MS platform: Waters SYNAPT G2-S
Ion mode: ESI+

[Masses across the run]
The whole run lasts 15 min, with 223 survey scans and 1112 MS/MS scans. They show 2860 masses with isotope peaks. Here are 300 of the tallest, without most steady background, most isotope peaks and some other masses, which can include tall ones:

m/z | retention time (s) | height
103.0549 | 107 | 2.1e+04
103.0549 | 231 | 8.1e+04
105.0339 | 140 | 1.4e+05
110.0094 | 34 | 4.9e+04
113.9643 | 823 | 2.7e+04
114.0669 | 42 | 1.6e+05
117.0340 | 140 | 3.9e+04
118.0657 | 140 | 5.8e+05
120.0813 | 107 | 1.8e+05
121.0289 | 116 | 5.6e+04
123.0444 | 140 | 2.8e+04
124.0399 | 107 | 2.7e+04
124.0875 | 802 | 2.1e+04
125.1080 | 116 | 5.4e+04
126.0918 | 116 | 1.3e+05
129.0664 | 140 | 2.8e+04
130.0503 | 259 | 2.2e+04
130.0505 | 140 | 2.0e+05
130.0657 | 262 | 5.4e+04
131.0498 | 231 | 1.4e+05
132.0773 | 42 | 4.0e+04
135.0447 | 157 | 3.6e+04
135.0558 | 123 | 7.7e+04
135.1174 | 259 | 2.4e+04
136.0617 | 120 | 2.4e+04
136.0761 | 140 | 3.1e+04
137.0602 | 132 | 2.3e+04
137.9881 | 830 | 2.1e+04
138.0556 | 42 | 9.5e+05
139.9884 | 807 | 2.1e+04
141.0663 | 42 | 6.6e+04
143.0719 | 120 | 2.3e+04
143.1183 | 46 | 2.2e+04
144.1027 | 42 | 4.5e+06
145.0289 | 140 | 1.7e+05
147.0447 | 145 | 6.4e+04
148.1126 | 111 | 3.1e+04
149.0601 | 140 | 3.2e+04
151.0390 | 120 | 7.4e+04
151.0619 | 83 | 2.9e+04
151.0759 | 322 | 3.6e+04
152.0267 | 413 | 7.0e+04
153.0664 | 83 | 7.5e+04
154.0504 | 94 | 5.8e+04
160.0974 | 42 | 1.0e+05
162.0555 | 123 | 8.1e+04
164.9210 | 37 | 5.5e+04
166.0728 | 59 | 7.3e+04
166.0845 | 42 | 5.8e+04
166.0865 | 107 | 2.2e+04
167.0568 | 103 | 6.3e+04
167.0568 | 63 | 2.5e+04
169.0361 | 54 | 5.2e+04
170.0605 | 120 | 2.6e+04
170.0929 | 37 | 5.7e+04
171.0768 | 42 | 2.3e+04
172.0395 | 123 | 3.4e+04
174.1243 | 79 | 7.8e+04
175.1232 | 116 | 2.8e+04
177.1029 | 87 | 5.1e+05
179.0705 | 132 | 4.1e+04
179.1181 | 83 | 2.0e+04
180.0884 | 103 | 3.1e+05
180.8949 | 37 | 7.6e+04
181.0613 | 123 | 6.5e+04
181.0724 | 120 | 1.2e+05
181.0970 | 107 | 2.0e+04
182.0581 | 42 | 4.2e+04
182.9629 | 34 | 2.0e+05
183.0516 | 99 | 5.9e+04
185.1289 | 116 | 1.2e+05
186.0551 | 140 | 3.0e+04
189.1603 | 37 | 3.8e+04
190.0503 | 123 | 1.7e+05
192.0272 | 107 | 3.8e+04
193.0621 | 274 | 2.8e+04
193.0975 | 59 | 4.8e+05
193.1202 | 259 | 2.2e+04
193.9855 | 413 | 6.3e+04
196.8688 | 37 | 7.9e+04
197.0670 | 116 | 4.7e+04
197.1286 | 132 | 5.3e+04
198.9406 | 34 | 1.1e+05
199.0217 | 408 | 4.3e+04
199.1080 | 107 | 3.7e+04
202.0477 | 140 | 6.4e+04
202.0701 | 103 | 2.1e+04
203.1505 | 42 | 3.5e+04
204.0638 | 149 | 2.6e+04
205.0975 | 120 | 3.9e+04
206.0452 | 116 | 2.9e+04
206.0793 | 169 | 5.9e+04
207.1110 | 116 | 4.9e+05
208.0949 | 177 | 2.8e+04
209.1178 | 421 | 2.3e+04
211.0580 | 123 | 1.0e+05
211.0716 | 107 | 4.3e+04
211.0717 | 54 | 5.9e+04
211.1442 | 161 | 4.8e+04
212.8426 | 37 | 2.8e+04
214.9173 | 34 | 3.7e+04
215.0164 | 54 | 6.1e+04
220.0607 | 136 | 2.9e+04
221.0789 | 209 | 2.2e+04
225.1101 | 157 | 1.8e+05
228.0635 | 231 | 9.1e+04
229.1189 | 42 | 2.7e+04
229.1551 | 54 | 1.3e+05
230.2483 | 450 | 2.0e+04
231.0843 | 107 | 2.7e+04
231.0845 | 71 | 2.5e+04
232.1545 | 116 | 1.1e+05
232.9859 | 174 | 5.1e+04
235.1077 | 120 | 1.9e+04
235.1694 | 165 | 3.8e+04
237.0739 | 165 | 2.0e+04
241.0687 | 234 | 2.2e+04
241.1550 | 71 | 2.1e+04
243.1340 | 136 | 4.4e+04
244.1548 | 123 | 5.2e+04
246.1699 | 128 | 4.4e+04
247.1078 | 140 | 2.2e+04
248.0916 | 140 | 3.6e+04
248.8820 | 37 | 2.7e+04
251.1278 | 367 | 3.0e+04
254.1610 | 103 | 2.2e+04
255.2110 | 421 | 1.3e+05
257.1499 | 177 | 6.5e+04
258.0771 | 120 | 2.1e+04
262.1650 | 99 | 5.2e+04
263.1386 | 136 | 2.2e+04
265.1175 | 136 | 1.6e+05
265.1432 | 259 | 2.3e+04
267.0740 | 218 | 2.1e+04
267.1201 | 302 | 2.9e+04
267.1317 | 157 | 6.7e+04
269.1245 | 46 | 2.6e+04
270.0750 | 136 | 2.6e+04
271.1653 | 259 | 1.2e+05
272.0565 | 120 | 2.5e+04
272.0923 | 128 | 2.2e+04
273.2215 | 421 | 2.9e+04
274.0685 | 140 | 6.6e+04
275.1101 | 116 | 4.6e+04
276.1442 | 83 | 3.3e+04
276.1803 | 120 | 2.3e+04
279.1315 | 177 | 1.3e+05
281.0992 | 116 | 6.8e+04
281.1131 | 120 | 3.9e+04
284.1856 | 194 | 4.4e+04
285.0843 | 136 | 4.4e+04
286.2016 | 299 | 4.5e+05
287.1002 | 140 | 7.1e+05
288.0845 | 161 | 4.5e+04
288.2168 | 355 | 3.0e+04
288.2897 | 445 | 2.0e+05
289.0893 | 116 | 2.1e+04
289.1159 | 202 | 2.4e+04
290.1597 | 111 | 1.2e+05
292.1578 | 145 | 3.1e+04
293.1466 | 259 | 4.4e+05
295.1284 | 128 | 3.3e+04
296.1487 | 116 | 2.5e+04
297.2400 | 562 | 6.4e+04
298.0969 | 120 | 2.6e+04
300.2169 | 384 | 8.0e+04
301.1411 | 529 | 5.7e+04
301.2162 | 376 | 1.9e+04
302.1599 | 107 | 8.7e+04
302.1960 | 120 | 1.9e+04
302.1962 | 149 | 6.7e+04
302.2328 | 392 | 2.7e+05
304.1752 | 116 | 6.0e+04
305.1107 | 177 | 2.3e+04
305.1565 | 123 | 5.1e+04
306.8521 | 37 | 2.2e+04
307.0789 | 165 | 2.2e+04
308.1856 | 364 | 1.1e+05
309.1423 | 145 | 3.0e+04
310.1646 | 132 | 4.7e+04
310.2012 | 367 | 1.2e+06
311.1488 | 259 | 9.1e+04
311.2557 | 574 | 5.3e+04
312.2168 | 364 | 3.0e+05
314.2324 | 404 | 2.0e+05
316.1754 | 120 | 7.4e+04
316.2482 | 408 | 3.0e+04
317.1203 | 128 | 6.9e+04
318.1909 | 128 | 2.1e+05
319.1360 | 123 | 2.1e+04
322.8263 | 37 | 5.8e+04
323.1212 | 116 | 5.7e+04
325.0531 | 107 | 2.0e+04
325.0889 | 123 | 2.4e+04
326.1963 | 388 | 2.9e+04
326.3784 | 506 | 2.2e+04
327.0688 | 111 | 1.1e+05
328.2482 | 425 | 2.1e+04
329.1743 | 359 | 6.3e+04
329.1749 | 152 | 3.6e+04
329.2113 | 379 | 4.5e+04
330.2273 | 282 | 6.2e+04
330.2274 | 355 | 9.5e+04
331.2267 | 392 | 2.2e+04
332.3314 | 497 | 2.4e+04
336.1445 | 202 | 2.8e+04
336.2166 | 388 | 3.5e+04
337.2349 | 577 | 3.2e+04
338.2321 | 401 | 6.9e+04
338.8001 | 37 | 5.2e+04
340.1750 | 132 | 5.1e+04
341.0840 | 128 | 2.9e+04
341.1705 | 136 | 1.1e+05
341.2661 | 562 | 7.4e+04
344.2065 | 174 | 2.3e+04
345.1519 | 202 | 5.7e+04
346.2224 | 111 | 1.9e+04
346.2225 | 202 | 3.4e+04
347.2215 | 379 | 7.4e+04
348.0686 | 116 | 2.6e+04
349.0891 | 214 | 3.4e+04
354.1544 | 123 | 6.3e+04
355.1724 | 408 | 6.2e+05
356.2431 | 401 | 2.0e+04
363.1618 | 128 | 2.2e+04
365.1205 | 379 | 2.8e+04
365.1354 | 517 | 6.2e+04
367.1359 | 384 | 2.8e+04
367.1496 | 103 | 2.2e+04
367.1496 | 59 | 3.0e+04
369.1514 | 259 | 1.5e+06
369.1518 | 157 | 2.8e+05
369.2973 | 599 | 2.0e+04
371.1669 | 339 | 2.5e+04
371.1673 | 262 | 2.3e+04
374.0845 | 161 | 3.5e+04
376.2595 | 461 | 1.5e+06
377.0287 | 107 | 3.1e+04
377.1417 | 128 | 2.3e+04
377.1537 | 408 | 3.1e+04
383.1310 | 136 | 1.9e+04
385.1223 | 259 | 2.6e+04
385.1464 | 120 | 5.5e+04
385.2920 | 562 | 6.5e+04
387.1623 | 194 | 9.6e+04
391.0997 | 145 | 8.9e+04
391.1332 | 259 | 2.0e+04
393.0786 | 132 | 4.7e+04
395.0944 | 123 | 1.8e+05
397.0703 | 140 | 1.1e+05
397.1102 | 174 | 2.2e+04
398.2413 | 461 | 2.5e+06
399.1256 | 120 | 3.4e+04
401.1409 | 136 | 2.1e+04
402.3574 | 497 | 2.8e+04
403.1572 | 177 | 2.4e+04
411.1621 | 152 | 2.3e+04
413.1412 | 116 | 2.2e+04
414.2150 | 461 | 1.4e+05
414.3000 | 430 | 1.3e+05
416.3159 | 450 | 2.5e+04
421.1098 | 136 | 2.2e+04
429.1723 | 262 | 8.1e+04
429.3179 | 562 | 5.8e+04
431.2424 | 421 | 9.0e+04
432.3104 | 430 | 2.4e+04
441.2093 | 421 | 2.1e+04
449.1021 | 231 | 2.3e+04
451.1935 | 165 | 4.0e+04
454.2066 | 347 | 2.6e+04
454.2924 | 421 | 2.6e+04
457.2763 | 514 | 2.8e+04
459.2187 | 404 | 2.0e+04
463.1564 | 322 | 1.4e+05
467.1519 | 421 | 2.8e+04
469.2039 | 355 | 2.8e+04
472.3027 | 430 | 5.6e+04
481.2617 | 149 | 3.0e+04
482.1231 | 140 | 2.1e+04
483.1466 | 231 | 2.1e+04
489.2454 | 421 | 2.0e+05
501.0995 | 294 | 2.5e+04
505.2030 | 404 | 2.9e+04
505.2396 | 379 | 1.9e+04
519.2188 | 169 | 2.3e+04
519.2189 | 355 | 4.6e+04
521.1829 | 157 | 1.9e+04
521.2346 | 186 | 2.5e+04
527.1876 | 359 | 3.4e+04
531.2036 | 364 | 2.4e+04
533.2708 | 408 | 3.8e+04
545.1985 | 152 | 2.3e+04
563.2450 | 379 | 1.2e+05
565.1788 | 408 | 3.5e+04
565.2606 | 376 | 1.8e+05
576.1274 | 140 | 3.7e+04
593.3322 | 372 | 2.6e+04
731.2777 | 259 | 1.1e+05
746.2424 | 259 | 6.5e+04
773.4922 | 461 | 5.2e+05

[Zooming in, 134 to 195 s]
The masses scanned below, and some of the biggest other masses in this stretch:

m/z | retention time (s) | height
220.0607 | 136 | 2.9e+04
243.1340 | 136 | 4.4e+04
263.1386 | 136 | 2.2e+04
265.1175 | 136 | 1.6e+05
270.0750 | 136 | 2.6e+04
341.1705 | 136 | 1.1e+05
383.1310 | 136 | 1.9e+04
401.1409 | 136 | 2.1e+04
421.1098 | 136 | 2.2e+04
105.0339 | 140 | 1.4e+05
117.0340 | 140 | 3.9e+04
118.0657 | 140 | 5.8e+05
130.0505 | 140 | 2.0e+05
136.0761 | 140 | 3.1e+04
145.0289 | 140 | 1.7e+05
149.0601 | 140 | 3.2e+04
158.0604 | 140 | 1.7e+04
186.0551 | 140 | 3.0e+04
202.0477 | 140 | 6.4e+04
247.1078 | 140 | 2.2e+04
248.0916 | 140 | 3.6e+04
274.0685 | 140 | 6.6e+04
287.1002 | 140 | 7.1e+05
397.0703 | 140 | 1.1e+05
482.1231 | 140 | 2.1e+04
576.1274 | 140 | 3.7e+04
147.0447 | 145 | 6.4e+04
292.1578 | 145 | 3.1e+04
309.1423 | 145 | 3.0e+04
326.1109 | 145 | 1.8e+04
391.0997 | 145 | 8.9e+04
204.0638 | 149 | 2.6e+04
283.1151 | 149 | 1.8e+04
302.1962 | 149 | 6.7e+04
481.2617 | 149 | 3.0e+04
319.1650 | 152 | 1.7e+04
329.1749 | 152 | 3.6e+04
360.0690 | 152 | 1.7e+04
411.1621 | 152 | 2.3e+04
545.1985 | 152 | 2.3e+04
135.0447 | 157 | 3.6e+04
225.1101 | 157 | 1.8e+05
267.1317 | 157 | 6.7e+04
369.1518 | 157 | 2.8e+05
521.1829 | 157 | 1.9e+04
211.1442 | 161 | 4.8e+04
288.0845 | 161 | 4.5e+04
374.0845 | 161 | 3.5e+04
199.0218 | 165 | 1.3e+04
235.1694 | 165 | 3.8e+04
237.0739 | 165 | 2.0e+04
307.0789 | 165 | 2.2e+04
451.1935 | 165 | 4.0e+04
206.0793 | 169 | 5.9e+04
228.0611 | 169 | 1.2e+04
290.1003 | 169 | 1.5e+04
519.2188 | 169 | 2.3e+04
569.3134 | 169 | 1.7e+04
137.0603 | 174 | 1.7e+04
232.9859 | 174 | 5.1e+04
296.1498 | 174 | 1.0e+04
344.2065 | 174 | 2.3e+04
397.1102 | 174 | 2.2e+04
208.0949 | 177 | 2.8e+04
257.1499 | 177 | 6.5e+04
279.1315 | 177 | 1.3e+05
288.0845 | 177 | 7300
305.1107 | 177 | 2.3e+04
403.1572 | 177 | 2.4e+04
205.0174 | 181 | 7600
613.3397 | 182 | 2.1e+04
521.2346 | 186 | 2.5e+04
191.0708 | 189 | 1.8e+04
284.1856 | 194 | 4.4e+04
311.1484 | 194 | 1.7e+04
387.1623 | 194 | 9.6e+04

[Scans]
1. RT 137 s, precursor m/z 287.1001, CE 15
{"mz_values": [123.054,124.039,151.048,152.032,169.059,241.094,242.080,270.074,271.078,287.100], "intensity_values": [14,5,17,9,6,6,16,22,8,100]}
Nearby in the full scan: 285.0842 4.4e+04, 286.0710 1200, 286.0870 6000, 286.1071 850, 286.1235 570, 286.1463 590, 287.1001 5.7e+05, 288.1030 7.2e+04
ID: C13H16N2O4, seen as [M+Na]+; assigned to Phenylacetylglutamine, NC(=O)CCC(NC(=O)Cc1ccccc1)C(=O)O. Likely class: Carboxylic acids and derivatives.
Candidates for C13H16N2O4 [M+Na]+, with the chance of each: Phenylacetylglutamine, NC(=O)CCC(NC(=O)Cc1ccccc1)C(=O)O, p=0.91 | something else, p=0.09
Peak assignments: 124.039 C6H6NO2+ (loss of C7H10NNaO2) | 151.048 C5H8N2NaO2+ (loss of C8H8O2) | 152.032 C5H7NNaO3+ (loss of C8H9NO) | 169.059 C5H10N2NaO3+ (loss of C8H6O) | 241.094 C12H14N2NaO2+ (loss of CH2O2) | 242.080 C12H13NNaO3+ (loss of CH3NO) | 270.074 C13H13NNaO4+ (loss of NH3) | 287.100 C13H16N2NaO4+ precursor

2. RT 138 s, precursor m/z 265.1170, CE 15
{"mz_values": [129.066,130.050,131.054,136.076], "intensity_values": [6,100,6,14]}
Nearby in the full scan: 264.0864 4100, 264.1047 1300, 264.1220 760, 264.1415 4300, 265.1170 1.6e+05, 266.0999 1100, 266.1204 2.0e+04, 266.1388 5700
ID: Appears at about the same time as scan 1, and the two masses fit one molecule, C13H16N2O4, as [M+Na]+ there and [M+H]+ here. C13H16N2O4, seen as [M+H]+; assigned to Phenylacetylglutamine, NC(=O)CCC(NC(=O)Cc1ccccc1)C(=O)O. Likely class: Carboxylic acids and derivatives.
Candidates for C13H16N2O4 [M+H]+, with the chance of each: Phenylacetylglutamine, NC(=O)CCC(NC(=O)Cc1ccccc1)C(=O)O, p=0.94 | something else, p=0.06
Peak assignments: 129.066 C5H9N2O2+ (loss of C8H8O2) | 130.050 C5H8NO3+ from *C(CCC(N)=O)C(=O)O | 136.076 C8H10NO+ from *NC(=O)Cc1ccccc1

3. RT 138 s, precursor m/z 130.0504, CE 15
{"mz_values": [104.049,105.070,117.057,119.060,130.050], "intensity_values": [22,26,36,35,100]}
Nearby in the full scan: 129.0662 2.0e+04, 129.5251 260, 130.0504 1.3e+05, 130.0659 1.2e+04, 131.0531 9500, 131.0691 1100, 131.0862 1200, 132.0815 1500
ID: Tentative composition C5H8NO3+. May be an in-source fragment.

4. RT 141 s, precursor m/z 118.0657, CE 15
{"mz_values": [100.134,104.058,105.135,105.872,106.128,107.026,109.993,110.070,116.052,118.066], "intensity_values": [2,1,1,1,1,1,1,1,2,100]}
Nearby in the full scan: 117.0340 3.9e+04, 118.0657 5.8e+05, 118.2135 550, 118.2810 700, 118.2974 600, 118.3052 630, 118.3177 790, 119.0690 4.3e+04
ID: Tentative composition C8H8N+. Another ion of the same compound would help confirm this.

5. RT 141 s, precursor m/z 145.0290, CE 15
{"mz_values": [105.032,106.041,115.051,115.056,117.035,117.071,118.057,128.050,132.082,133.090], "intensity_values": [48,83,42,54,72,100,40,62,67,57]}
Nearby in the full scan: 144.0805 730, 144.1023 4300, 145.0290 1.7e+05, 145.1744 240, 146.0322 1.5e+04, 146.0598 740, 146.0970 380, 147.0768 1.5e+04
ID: Tentative composition C9H5O2+. May be an in-source fragment. Some main peaks are unassigned, so the spectrum may be mixed.

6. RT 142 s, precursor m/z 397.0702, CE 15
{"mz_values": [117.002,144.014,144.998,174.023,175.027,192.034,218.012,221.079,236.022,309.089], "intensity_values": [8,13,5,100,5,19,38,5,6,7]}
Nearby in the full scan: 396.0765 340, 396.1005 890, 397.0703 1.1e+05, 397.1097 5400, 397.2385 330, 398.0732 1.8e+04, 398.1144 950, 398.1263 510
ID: Tentative formulas, best first: C16H17N2O8S+ 0.35. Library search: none.

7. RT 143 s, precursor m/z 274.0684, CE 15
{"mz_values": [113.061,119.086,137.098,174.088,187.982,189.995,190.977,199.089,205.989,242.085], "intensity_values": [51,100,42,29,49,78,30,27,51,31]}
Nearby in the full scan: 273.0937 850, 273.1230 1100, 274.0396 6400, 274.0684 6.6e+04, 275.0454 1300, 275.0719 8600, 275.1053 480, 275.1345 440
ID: Fragments with one fitting formula: 119.086 C9H11+, 113.061 C6H9O2+. Formula: undetermined. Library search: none.

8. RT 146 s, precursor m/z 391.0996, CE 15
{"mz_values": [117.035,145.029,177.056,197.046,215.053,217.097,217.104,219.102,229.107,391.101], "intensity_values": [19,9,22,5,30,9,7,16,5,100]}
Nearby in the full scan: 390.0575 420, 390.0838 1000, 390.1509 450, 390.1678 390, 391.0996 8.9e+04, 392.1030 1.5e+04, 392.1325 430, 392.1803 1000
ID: [M+Na]+ of C17H20O9; a weak lead is 3-O-Feruloylquinic acid, COc1cc(C=CC(=O)OC2CC(O)(C(=O)O)CC(O)C2O)ccc1O or something close to it.
Candidates for C17H20O9 [M+Na]+, with the chance of each: 3-O-Feruloylquinic acid, COc1cc(C=CC(=O)OC2CC(O)(C(=O)O)CC(O)C2O)ccc1O, p=0.25 | COc1ccc(C=CC(=O)OC2CC(O)(C(=O)O)CC(O)C2O)cc1O, p=0.07 | O=C(C=Cc1ccc(CO)c(O)c1)OC1CC(O)(C(=O)O)CC(O)C1O, p=0.04 | something else, p=0.64
Peak assignments: 117.035 C8H5O+ | 145.029 C9H5O2+ | 177.056 C10H9O3+ | 197.046 C9H9O5+ (loss of C8H11NaO4) | 215.053 C7H12NaO6+ (loss of C10H8O3) | 219.102 C13H15O3+ (loss of C4H5NaO6) | 229.107 C11H17O5+ (loss of C6H3NaO4) | 391.101 C17H20NaO9+ precursor

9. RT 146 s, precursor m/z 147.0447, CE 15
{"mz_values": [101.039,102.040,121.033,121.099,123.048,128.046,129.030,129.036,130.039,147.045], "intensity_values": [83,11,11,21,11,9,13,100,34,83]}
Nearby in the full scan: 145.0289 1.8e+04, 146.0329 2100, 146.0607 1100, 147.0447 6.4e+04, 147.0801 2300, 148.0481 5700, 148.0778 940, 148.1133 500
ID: Composition C9H7O2+; not identified further. This scan alone may not settle the call.

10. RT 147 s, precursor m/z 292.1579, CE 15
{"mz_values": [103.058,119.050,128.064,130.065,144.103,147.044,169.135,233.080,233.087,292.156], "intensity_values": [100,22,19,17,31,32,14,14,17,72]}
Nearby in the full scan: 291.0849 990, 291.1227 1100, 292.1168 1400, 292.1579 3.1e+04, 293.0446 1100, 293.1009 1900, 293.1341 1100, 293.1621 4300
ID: Fragments with one fitting formula: 144.103 C7H14NO2+, 130.065 C9H8N+. Tentative formulas, best first: C13H26NO4S+ 0.31. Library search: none.

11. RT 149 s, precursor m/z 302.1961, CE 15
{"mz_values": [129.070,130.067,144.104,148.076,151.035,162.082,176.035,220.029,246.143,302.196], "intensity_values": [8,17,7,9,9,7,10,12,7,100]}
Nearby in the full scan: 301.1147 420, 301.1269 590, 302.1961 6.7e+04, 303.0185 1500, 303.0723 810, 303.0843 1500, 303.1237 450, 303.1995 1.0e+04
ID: Fragments with one fitting formula: 129.070 C10H9+. Formula: undetermined. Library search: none.

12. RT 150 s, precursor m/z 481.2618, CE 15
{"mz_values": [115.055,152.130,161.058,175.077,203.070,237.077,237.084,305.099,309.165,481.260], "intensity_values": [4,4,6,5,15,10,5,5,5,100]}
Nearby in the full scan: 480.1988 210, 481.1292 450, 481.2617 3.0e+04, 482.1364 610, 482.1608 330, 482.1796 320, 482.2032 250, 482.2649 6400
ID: Composition C20H42NaO11+; not identified further. Another ion of the same compound would help confirm this.

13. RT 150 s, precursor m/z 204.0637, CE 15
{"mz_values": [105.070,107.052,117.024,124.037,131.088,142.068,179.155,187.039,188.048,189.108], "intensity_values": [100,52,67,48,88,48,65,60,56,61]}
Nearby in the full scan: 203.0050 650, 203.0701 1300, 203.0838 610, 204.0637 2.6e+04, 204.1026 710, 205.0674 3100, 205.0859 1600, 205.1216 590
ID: Fragments with one fitting formula: 105.070 C8H9+. Formula: undetermined. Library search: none.

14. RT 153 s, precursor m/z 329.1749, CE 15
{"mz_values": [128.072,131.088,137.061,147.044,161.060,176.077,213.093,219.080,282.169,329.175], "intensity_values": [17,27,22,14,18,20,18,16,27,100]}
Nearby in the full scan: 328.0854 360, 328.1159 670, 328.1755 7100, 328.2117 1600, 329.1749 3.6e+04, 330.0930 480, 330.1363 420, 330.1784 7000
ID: Tentative composition C20H25O4+.

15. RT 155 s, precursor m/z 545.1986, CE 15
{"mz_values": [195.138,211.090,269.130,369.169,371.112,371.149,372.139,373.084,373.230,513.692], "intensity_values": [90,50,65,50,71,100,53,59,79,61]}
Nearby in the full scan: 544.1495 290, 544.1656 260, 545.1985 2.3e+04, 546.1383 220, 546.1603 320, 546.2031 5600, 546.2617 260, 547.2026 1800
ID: Tentative composition C26H34NaO11+. This scan alone may not settle the call.

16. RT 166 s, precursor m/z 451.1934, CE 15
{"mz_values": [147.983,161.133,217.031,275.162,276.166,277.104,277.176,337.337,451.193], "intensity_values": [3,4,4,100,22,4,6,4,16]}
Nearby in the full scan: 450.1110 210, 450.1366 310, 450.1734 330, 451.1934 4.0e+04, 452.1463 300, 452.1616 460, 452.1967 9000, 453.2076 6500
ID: C21H32NaO9+; most likely C21H32O9 as [M+Na]+. No structure assigned.
Peak assignments: 275.162 C15H24NaO3+ (loss of C6H8O6) | 277.176 C15H26NaO3+ (loss of C6H6O6) | 451.193 C21H32NaO9+ precursor

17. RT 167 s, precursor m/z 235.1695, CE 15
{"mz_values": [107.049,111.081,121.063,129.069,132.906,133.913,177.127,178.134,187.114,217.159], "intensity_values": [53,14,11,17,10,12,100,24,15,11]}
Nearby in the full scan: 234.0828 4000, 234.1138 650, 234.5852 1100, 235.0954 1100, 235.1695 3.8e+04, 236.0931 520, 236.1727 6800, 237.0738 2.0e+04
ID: Composition C15H23O2+; not identified further.
Candidates for C15H22O2 [M+H]+, with the chance of each: Curcumenone, CC(=O)CCC1C2CC(=C(C)C)C(=O)CC12C, p=0.14 | axinysone B, CC1CCC(O)C2=CC(=O)C3C(C3(C)C)C21C, p=0.04 | something else, p=0.82
Peak assignments: 107.049 C7H7O+ (loss of C8H16O) | 111.081 C7H11O+ (loss of C8H12O) | 129.069 C10H9+ | 177.127 C12H17O+ (loss of C3H6O) | 217.159 C15H21O+ (loss of H2O)

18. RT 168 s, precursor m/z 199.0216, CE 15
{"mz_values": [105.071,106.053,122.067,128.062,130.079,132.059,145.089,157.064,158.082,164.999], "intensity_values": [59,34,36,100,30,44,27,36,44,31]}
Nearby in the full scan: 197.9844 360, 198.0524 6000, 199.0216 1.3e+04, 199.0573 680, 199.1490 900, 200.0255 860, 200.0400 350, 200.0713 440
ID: Formula: undetermined. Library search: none.

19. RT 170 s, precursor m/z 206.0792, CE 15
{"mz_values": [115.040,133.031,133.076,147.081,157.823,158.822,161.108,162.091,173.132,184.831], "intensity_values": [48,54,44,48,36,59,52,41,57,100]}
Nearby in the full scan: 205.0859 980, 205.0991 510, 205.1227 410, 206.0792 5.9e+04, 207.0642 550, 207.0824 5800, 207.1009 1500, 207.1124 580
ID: Formula: undetermined. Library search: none.

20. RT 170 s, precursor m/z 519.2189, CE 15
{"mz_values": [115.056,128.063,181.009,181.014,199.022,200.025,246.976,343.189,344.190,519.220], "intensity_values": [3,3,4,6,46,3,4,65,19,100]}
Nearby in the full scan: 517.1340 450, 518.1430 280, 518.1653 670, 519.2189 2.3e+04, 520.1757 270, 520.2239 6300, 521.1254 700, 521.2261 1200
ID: C25H36NaO10+; most likely C25H36O10 as [M+Na]+. No structure assigned.
Peak assignments: 181.009 C6H6NaO5+ | 181.014 C8H5O5+ | 199.022 C6H8NaO6+ | 343.189 C19H28NaO4+ (loss of C6H8O6) | 519.220 C25H36NaO10+ precursor

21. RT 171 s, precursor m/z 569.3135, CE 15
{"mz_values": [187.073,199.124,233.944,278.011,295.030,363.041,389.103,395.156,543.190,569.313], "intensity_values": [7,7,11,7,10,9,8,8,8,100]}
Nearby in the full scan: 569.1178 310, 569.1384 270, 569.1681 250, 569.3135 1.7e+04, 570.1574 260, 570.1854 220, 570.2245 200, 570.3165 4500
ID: Tentative composition C24H50NaO13+. Another ion of the same compound would help confirm this.

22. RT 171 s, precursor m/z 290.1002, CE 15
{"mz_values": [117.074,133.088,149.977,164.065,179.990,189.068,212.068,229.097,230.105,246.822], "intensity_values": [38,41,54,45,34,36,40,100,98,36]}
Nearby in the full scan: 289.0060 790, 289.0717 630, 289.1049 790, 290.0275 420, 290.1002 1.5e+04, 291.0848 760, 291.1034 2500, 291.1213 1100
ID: Tentative composition C13H17NNaO5+. Another ion of the same compound would help confirm this. Some main peaks are unassigned, so the spectrum may be mixed.

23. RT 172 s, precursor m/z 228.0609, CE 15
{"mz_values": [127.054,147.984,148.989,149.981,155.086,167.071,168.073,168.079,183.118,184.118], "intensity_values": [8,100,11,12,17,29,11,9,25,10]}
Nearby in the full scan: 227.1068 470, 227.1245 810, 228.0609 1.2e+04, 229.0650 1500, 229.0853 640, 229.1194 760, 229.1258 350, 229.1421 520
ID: Fragments with one fitting formula: 155.086 C12H11+. Formula: undetermined. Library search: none.

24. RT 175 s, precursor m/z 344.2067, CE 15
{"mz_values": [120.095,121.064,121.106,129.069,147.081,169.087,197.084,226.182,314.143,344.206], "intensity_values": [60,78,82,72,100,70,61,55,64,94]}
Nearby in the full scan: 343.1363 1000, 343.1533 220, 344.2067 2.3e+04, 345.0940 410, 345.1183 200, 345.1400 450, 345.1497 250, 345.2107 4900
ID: Composition C17H30NO6+; not identified further. This scan alone may not settle the call. Some main peaks are unassigned, so the spectrum may be mixed.

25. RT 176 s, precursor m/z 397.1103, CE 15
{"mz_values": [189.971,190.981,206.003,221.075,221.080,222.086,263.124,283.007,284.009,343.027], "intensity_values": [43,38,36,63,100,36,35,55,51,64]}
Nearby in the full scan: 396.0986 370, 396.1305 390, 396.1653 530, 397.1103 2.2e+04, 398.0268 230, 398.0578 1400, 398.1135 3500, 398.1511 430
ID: Neutral losses: C6H8O6 to 221.080. Formula: undetermined. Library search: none.

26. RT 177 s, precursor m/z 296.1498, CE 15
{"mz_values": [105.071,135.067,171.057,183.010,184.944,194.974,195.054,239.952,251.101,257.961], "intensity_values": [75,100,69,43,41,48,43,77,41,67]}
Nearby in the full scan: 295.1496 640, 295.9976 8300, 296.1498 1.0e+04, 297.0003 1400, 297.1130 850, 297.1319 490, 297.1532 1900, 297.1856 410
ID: Fragments with one fitting formula: 105.071 C8H9+. Formula: undetermined. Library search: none. The spectrum may be mixed.

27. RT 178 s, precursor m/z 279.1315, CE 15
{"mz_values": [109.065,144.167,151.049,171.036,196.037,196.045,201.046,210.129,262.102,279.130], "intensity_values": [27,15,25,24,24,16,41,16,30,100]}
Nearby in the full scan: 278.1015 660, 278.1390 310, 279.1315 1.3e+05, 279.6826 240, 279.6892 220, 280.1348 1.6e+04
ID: Tentative composition C12H20N2NaO4+. This scan alone may not settle the call.

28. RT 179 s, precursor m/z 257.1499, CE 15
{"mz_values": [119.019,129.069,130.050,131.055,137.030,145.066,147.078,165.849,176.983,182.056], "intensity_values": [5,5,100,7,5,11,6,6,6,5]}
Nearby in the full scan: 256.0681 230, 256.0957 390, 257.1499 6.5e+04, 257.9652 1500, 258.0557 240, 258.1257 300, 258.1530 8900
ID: C12H21N2O4+; most likely C12H20N2O4 as [M+H]+. No structure assigned. Likely class: Carboxylic acids and derivatives.
Peak assignments: 129.069 C10H9+ | 130.050 C5H8NO3+ (loss of C7H13NO) | 145.066 C10H9O+ | 147.078 C5H11N2O3+ (loss of C7H10O)

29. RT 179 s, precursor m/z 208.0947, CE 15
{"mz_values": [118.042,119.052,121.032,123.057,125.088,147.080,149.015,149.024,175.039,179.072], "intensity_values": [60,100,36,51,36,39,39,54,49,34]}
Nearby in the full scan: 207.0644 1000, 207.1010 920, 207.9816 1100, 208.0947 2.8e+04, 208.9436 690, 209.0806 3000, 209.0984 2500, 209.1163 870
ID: Tentative composition C11H14NO3+. The call may need more than this one scan. Some main peaks are unassigned, so the spectrum may be mixed.

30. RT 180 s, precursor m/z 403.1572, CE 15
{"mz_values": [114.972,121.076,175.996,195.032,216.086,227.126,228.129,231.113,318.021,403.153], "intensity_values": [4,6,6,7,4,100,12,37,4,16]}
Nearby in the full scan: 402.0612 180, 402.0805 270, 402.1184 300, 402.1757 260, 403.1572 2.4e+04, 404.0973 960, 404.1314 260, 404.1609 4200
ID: Composition C16H28NaO10+; not identified further. This scan alone may not settle the call.
Peak assignments: 227.126 C10H20NaO4+ (loss of C6H8O6)

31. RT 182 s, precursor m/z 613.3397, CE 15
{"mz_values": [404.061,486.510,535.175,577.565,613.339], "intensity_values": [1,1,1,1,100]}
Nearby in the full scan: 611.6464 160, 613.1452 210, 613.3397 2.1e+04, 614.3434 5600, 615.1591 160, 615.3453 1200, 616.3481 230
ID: Composition C26H54NaO14+; not identified further. Another ion of the same compound would help confirm this.

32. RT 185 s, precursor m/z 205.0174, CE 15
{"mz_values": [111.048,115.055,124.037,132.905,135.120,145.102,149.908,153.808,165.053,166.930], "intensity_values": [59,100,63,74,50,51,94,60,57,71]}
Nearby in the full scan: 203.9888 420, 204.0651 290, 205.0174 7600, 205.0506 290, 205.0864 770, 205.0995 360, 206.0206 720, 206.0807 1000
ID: Formula: undetermined. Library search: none.

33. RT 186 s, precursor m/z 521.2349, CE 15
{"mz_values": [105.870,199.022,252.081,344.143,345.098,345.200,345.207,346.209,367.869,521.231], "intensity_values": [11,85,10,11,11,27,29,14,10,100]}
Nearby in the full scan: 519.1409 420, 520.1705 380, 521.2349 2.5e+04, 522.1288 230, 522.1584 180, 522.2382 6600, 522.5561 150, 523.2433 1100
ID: Tentative composition C25H38NaO10+.
Peak assignments: 199.022 C6H8NaO6+ | 345.207 C21H29O4+ (loss of C4H9NaO6) | 521.231 C25H38NaO10+ precursor

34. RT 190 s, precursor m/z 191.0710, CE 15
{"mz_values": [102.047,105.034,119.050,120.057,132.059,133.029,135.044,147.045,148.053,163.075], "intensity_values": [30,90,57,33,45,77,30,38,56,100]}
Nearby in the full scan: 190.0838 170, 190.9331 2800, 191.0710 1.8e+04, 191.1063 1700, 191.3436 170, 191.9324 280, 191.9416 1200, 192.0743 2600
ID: Composition C11H11O3+; not identified further.
Peak assignments: 105.034 C7H5O+ (loss of C4H6O2) | 119.050 C8H7O+ (loss of C3H4O2) | 133.029 C8H5O2+ (loss of C3H6O) | 135.044 C8H7O2+ (loss of C3H4O) | 147.045 C9H7O2+ (loss of C2H4O) | 163.075 C10H11O2+ (loss of CO)

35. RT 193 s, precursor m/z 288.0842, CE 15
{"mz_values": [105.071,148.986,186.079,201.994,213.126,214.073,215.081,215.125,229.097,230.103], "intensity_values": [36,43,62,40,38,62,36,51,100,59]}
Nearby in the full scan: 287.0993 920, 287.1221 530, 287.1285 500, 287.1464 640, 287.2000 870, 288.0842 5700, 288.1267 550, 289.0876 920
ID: Fragments with one fitting formula: 105.071 C8H9+. Formula: undetermined. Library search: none.

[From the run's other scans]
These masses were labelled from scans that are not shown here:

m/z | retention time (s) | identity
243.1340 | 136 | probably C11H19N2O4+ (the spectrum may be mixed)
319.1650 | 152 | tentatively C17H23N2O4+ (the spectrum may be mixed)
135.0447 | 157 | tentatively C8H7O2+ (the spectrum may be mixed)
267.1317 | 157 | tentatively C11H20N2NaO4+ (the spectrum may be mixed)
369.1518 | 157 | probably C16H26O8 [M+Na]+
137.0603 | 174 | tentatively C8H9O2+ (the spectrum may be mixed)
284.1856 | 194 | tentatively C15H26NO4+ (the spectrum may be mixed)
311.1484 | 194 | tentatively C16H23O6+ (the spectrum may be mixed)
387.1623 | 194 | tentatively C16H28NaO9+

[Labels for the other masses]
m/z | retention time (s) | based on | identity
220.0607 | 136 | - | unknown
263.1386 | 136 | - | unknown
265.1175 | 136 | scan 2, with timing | probably [M+H]+ of the molecule that gives 287.1002 (Phenylacetylglutamine)
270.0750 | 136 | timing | probably an in-source fragment of the molecule that gives 287.1002 (Phenylacetylglutamine)
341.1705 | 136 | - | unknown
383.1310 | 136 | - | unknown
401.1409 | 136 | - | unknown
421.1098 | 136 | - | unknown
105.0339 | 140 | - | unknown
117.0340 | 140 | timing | probably an in-source fragment of the molecule that gives 391.0997 (tentatively 3-O-Feruloylquinic acid or an isomer)
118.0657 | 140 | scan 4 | tentatively C8H8N+
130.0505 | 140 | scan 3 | tentatively C5H8NO3+
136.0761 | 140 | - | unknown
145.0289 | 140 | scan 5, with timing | C9H5O2+, probably an in-source fragment of the molecule that gives 391.0997 (tentatively 3-O-Feruloylquinic acid or an isomer)
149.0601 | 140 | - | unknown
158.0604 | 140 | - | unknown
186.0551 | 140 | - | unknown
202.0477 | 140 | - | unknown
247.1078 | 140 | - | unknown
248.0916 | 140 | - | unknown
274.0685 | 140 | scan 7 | unknown
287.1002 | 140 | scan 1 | Phenylacetylglutamine, C13H16N2O4 [M+Na]+
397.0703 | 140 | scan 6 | unknown
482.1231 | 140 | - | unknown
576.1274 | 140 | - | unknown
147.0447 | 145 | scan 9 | probably C9H7O2+
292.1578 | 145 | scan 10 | unknown
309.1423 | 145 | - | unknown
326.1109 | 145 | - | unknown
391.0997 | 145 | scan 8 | tentatively 3-O-Feruloylquinic acid or an isomer, C17H20O9 [M+Na]+
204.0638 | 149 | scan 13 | unknown
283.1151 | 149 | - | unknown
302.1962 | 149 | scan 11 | unknown
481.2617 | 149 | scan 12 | probably C20H42NaO11+
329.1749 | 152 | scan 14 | tentatively C20H25O4+
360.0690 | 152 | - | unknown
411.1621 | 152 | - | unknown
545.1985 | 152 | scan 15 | tentatively C26H34NaO11+
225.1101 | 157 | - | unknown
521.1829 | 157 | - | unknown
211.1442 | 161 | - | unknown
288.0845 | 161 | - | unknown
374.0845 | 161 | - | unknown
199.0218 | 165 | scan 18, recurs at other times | unknown (perhaps background, or a peak's tail)
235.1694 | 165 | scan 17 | C15H23O2+
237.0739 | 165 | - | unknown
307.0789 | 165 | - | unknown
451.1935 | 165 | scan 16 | probably C21H32O9 [M+Na]+
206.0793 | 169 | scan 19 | unknown
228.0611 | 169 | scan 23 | unknown
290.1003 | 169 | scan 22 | tentatively C13H17NNaO5+ (the spectrum may be mixed)
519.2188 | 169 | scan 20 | probably C25H36O10 [M+Na]+
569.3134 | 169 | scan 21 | tentatively C24H50NaO13+
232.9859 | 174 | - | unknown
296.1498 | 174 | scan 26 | unknown
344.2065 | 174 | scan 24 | probably C17H30NO6+ (the spectrum may be mixed)
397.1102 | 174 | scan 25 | unknown
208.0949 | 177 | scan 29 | tentatively C11H14NO3+ (the spectrum may be mixed)
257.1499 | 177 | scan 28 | probably C12H20N2O4 [M+H]+
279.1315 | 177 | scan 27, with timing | probably [M+Na]+ of the molecule that gives 257.1499 (C12H20N2O4)
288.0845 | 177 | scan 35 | unknown
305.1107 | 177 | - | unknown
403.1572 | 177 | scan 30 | probably C16H28NaO10+
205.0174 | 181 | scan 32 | unknown
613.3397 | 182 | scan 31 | probably C26H54NaO14+
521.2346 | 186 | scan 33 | tentatively C25H38NaO10+
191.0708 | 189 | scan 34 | C11H11O3+

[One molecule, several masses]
- At 140 s, 3 masses probably come from one molecule, Phenylacetylglutamine (C13H16N2O4): 287.1002 [M+Na]+, 265.1175 [M+H]+ and 270.0750 fragment.
- At 145 s, 3 masses probably come from one molecule, tentatively 3-O-Feruloylquinic acid or an isomer (C17H20O9): 391.0997 [M+Na]+, 117.0340 fragment and 145.0289 fragment.
- At 177 s, 2 masses probably come from one molecule, C12H20N2O4: 257.1499 [M+H]+ and 279.1315 [M+Na]+.